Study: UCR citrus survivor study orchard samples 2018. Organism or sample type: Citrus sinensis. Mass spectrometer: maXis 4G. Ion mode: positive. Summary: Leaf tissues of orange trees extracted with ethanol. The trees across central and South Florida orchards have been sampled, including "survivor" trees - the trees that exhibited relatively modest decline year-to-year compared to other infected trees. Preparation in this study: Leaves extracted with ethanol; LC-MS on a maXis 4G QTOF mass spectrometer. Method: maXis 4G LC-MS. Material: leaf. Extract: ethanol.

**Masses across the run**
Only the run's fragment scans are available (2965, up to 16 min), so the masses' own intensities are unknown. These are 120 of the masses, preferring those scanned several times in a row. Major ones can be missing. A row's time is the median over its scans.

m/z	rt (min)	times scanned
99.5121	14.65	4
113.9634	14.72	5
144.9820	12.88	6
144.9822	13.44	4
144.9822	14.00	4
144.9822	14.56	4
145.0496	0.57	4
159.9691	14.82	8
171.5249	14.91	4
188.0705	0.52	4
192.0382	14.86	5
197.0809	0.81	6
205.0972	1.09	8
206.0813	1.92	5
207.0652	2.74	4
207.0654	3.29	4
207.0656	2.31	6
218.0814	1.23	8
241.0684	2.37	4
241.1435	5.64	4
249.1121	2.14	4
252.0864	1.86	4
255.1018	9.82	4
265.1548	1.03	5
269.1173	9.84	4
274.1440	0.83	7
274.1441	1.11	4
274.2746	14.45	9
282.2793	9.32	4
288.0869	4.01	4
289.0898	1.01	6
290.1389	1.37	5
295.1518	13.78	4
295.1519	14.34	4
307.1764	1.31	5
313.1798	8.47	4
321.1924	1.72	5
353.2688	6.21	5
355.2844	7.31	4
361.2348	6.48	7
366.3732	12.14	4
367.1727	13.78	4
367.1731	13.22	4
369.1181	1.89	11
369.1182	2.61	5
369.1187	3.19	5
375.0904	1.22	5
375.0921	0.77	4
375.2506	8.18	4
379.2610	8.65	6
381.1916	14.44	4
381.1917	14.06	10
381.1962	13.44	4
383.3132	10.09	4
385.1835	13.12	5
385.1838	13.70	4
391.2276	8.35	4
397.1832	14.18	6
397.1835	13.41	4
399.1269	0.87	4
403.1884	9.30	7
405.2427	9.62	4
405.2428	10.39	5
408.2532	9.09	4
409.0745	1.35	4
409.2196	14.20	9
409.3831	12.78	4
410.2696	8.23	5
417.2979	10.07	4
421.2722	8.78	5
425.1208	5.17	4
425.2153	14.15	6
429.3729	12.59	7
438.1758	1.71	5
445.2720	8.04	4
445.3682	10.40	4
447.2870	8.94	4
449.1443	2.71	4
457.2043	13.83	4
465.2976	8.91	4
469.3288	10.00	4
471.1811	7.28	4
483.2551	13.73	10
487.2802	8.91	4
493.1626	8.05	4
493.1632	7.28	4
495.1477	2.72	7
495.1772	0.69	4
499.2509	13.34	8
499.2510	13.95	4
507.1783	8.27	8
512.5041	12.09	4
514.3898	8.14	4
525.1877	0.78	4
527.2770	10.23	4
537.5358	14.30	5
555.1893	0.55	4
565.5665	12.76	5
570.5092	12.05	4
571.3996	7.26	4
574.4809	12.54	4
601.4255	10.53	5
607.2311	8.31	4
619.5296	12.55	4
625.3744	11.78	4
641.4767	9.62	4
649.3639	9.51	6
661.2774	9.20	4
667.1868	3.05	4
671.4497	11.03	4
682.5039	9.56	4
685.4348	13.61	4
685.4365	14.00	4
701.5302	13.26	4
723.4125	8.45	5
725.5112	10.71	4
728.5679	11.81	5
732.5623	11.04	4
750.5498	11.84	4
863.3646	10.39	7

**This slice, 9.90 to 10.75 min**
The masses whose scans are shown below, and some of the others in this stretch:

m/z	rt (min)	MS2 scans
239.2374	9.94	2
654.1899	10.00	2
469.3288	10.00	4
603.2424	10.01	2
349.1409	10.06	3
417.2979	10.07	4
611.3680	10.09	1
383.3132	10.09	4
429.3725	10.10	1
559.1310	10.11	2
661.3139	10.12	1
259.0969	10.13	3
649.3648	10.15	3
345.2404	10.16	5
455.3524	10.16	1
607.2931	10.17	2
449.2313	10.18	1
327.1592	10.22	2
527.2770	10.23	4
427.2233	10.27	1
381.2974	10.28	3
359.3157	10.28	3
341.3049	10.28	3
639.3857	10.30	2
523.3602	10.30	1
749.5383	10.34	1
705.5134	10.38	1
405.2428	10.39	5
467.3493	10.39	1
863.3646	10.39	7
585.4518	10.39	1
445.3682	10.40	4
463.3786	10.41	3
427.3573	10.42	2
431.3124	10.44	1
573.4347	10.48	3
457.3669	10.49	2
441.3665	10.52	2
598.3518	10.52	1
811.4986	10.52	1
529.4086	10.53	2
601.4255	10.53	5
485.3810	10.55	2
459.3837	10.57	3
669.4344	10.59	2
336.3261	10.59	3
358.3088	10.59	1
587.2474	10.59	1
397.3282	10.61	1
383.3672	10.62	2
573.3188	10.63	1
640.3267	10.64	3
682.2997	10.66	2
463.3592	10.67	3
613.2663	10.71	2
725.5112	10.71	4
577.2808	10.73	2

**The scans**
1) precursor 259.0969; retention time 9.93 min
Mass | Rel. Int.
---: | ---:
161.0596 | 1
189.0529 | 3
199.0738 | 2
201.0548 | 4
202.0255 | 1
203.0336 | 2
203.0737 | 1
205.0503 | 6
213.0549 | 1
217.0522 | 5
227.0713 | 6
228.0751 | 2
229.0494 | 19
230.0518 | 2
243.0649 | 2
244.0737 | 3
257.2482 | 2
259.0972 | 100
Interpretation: Likely formula C15H14O4 ([M+H]+, ion C15H15O4+).
Candidates for C15H14O4 [M+H]+, with the chance of each: Xanthoxyletin, COc1c2c(cc3oc(=O)ccc13)OC(C)(C)C=C2 0.24 | 5-Methoxyseselin, COc1cc2c(c3oc(=O)ccc13)C=CC(C)(C)O2 0.07 | none of these 0.69
Peak formulas, by exact mass: 161.0596 C10H9O2+ (loss of C5H6O2) | 201.0548 C12H9O3+ (loss of C3H6O) | 203.0336 C11H7O4+ (loss of C4H8) | 205.0503 C11H9O4+ (loss of C4H6) | 213.0549 C13H9O3+ (loss of C2H6O) | 229.0494 C13H9O4+ (loss of C2H6) | 243.0649 C14H11O4+ (loss of CH4) | 244.0737 C14H12O4+• | 259.0972 C15H15O4+ precursor

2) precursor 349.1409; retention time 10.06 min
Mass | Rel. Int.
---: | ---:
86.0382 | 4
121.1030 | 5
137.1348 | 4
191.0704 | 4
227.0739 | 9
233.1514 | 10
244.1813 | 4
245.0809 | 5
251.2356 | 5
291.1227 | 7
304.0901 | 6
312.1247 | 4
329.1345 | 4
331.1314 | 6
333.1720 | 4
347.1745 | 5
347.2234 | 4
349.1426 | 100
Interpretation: The ion is C20H22NaO4+. Another ion of the same compound would help confirm this.

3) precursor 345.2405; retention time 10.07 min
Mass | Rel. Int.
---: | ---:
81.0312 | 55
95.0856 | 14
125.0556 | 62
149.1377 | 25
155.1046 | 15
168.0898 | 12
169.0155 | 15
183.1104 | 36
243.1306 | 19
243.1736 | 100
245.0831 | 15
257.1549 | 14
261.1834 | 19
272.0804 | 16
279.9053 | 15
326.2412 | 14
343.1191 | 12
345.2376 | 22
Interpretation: The ion is C20H34NaO3+. This scan alone may not settle the call. Much of the strong signal is not assigned to this ion.

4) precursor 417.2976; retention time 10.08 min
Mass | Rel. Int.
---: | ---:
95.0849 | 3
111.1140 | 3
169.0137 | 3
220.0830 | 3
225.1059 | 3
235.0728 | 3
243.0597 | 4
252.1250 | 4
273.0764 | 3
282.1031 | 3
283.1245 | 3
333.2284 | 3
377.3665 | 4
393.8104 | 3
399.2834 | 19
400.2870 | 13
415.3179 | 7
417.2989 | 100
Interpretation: The ion is C24H42NaO4+. This scan alone may not settle the call.

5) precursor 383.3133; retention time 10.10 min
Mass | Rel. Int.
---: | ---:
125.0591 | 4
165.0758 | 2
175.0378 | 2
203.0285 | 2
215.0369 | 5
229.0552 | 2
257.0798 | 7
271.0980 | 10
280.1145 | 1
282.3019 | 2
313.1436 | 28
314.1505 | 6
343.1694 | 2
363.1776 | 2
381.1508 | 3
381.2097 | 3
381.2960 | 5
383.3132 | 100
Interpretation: By mass alone: 165.0758 C6H13O5+, 125.0591 C7H9O2+.

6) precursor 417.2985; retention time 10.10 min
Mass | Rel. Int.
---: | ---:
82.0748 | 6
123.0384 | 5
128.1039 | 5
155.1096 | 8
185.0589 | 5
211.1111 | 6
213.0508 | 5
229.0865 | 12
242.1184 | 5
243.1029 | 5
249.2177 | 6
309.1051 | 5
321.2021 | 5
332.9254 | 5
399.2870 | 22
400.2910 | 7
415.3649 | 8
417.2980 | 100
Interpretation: Tentative composition C24H42NaO4+. This scan alone may not settle the call.

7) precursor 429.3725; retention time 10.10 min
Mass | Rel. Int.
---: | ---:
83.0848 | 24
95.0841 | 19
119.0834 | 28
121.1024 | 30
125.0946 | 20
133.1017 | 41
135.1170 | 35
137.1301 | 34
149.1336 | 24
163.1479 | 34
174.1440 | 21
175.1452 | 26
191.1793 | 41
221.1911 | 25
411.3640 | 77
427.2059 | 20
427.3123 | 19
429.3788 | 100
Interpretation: By mass alone: 163.1479 C12H19+, 135.1170 C10H15+.

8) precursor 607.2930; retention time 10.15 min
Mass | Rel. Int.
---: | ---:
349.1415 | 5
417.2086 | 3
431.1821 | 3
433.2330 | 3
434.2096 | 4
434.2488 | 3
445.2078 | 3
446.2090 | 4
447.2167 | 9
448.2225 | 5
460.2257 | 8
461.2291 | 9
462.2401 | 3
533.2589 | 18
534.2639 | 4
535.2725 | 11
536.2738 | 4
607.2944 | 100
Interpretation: Likely formula C36H38N4O5 ([M+H]+, ion C36H39N4O5+). This scan alone may not settle the call.
Peak formulas, by exact mass: 349.1415 C20H19N3O3+• | 417.2086 C30H27NO+• | 431.1821 C25H25N3O4+• | 434.2488 C31H32NO+ (loss of C5H7N3O4) | 448.2225 C26H30N3O4+ (loss of C10H9NO) | 460.2257 C32H30NO2+ (loss of C4H9N3O3) | 461.2291 C27H31N3O4+• | 535.2725 C35H37NO4+• | 607.2944 C36H39N4O5+ precursor

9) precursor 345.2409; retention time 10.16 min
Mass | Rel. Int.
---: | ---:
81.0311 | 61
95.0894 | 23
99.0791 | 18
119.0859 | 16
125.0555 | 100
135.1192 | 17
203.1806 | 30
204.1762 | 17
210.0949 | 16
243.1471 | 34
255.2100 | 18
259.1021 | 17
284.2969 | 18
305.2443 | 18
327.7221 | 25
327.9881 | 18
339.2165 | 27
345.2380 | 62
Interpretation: Tentative composition C20H34NaO3+. This scan alone may not settle the call. Much of the strong signal is not assigned to this ion.

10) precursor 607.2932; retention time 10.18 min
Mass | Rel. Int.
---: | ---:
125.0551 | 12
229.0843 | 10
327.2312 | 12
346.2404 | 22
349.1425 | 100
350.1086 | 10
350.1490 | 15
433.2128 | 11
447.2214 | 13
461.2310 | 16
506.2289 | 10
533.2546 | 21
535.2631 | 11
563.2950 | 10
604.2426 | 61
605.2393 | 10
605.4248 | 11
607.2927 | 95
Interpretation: Tentative composition C36H39N4O5+. This scan alone may not settle the call.
Peak formulas, by exact mass: 125.0551 C2H9N2O4+ | 327.2312 C22H31O2+ | 346.2404 C24H30N2+• | 349.1425 C22H21O4+ | 350.1490 C20H20N3O3+ | 433.2128 C26H29N2O4+ (loss of C10H10N2O) | 461.2310 C29H33O5+ (loss of C7H6N4) | 533.2546 C33H33N4O3+ (loss of C3H6O2) | 607.2927 C36H39N4O5+ precursor

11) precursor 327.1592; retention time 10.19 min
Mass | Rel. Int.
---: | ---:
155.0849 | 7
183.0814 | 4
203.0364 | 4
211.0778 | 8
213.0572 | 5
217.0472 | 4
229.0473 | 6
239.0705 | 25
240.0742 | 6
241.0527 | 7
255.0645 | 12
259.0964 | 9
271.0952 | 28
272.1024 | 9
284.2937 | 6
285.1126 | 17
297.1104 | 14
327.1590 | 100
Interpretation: The ion is C20H23O4+. This scan alone may not settle the call.

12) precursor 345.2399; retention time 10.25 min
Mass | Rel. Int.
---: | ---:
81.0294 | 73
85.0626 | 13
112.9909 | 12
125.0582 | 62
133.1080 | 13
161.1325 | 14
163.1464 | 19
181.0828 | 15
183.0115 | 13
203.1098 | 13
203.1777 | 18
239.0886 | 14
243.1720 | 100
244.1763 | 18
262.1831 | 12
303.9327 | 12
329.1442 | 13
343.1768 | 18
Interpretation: Tentative composition C20H34NaO3+. Much of the strong signal is not assigned to this ion.

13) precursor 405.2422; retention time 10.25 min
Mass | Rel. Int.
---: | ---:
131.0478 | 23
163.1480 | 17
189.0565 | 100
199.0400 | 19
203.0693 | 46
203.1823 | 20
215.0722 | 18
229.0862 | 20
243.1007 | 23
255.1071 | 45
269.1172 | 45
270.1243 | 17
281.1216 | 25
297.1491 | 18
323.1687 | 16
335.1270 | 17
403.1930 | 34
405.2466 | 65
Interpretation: By mass alone: 163.1480 C12H19+.

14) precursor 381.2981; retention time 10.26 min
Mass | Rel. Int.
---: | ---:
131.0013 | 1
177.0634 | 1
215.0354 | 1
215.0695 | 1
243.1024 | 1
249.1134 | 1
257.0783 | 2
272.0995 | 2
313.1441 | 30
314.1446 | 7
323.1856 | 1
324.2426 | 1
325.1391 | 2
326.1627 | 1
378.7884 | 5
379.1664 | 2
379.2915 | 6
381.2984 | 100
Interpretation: The ion is C21H42NaO4+. Another ion of the same compound would help confirm this.

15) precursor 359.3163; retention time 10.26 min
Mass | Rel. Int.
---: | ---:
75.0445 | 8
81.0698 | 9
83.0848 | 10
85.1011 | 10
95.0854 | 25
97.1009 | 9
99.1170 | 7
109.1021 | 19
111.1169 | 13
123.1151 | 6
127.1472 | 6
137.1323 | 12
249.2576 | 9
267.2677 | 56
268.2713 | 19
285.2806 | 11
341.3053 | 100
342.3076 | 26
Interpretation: Tentative: MG 18:0 (C21H42O4, [M+H]+).
Peak formulas, by exact mass: 75.0445 C3H7O2+ | 81.0698 C6H9+ | 83.0848 C6H11+ | 85.1011 C6H13+ | 95.0854 C7H11+ | 97.1009 C7H13+ | 99.1170 C7H15+ | 111.1169 C8H15+ | 137.1323 C10H17+ | 249.2576 C18H33+ | 267.2677 C18H35O+ (loss of C3H8O3) | 341.3053 C21H41O3+ (loss of H2O)

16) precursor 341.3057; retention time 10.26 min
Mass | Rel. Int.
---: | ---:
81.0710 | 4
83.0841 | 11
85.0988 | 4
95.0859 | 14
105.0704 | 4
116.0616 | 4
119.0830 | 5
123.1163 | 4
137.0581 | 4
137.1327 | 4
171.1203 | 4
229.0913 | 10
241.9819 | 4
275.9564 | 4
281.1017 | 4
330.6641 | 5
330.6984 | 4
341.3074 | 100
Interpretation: By mass alone: 137.1327 C10H17+, 123.1163 C9H15+, 95.0859 C7H11+.

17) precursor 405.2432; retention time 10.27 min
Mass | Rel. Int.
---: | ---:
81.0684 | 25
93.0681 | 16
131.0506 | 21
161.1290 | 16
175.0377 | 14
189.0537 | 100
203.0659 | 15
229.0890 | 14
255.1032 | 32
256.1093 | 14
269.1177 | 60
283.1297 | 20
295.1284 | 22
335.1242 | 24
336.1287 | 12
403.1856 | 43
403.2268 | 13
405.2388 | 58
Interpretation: Not annotated.

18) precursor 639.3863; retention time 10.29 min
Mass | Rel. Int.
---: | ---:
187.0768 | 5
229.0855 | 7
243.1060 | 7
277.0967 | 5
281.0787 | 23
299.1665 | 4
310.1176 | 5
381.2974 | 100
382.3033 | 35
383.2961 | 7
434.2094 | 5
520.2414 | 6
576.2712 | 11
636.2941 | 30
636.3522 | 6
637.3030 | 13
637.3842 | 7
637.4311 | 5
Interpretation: Tentative composition C36H56NaO8+.
Peak formulas, by exact mass: 229.0855 C14H13O3+ | 281.0787 C15H14NaO4+ | 381.2974 C21H42NaO4+

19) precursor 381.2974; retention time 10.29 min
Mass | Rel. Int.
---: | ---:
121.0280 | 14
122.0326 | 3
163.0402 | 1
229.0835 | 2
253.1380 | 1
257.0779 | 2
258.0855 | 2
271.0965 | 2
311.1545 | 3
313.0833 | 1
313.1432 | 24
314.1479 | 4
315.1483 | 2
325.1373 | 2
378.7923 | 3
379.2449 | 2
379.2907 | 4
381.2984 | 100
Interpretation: Comes out with scan 15, and together they fit one molecule, C21H42O4, as [M+H]+ there and [M+Na]+ here. That would make the ion C21H42NaO4+.

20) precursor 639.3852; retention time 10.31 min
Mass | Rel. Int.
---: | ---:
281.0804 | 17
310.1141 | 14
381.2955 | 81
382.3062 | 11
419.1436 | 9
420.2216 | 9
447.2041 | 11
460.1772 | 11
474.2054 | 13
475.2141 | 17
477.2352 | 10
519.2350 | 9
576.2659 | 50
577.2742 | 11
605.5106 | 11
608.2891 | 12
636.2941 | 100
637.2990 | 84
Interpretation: Tentative composition C36H56NaO8+. This scan alone may not settle the call. Much of the strong signal is not assigned to this ion.

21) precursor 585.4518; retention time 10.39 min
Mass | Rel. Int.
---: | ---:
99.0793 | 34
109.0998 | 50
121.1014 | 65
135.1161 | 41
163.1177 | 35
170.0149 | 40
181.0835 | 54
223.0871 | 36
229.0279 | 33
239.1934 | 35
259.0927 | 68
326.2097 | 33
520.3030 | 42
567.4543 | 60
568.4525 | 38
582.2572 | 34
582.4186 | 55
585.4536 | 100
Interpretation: Tentative composition C37H61O5+. Much of the strong signal is not assigned to this ion.

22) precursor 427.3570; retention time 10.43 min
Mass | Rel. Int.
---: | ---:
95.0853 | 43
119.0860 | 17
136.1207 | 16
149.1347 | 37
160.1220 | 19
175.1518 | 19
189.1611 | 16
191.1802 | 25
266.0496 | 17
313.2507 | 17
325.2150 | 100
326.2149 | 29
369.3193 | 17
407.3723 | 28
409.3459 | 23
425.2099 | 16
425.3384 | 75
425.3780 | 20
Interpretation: Precursor loses H2O to 409.3459. By mass alone: 95.0853 C7H11+.

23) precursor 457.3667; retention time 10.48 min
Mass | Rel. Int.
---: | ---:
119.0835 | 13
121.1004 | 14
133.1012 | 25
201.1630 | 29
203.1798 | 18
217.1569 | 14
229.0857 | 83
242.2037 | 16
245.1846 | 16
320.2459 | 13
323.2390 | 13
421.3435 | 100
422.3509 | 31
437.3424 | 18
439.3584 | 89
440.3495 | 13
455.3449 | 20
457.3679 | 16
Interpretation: Tentative composition C30H49O3+.

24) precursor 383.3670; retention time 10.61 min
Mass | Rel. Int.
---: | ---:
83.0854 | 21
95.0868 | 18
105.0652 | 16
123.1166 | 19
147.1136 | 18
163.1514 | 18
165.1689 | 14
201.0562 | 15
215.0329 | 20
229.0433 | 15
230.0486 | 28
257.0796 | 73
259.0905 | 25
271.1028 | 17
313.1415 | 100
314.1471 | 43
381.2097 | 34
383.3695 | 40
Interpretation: By mass alone: 123.1166 C9H15+, 83.0854 C6H11+.

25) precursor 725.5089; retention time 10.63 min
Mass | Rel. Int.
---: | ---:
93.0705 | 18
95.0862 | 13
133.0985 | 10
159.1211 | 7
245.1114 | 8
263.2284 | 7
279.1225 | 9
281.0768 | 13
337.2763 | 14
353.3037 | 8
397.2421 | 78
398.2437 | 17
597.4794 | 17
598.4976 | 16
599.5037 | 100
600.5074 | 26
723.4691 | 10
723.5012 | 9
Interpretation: Tentative composition C39H75NaO8P+.

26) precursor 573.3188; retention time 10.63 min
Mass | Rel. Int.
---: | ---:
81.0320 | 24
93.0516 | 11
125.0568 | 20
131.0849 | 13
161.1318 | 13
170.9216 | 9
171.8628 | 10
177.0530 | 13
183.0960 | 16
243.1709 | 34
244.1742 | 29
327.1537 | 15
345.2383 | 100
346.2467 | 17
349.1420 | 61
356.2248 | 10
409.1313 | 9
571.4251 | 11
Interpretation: By mass alone: 161.1318 C12H17+, 131.0849 C10H11+.

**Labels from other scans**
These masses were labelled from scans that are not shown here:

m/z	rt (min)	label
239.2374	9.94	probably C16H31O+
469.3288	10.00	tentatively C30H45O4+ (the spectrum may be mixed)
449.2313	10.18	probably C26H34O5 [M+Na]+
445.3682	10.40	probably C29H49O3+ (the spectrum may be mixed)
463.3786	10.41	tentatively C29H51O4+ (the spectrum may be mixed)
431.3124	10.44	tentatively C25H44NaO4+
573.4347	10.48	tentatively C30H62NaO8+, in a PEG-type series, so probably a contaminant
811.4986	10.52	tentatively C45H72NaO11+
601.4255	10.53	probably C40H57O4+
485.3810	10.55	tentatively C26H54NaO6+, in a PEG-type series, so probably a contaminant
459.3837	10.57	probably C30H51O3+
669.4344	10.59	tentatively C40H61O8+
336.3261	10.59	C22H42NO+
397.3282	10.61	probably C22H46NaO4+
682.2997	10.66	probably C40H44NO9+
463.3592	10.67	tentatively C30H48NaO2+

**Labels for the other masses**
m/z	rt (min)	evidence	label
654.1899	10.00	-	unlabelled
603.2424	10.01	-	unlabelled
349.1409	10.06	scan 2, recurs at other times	probably C20H22NaO4+ (perhaps background, or a peak's tail)
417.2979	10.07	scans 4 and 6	probably C24H42NaO4+
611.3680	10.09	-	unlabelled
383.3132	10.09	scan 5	unlabelled
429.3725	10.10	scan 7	unlabelled
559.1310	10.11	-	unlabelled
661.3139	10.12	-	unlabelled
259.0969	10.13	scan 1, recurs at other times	probably C15H14O4 [M+H]+ (perhaps background, or a peak's tail)
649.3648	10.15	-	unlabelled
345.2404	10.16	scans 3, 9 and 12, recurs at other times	probably C20H34NaO3+ (the spectrum may be mixed) (perhaps background, or a peak's tail)
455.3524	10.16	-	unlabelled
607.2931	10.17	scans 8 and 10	probably C36H38N4O5 [M+H]+
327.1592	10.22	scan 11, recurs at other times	probably C20H23O4+ (perhaps background, or a peak's tail)
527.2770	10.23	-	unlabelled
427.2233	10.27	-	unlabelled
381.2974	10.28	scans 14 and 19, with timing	probably [M+Na]+ of the molecule that gives 359.3157 (tentatively MG 18:0 or an isomer)
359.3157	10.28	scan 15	tentatively MG 18:0 or an isomer, C21H42O4 [M+H]+
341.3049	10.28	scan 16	unlabelled
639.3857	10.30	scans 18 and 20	tentatively C36H56NaO8+
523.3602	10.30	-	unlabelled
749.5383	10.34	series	likely a PEG-type polymer or detergent, in a series with steps of C2H4O
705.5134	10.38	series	likely a PEG-type polymer or detergent, in a series with steps of C2H4O
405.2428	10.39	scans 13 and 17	unlabelled
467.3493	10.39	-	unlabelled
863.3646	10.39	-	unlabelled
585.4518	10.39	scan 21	tentatively C37H61O5+ (the spectrum may be mixed)
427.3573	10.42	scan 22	unlabelled
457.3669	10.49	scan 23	tentatively C30H49O3+
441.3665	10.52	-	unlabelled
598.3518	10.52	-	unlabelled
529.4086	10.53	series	likely a PEG-type polymer or detergent, in a series with steps of C2H4O
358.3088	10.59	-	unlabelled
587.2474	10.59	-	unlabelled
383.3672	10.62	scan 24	unlabelled
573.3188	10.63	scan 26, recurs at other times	unlabelled (perhaps background, or a peak's tail)
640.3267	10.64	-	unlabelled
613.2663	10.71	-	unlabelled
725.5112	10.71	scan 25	tentatively C39H75NaO8P+
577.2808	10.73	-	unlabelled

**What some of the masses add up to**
- At 10.28 min, 2 masses probably come from one molecule, tentatively MG 18:0 or an isomer (C21H42O4): 359.3157 [M+H]+ and 381.2974 [M+Na]+.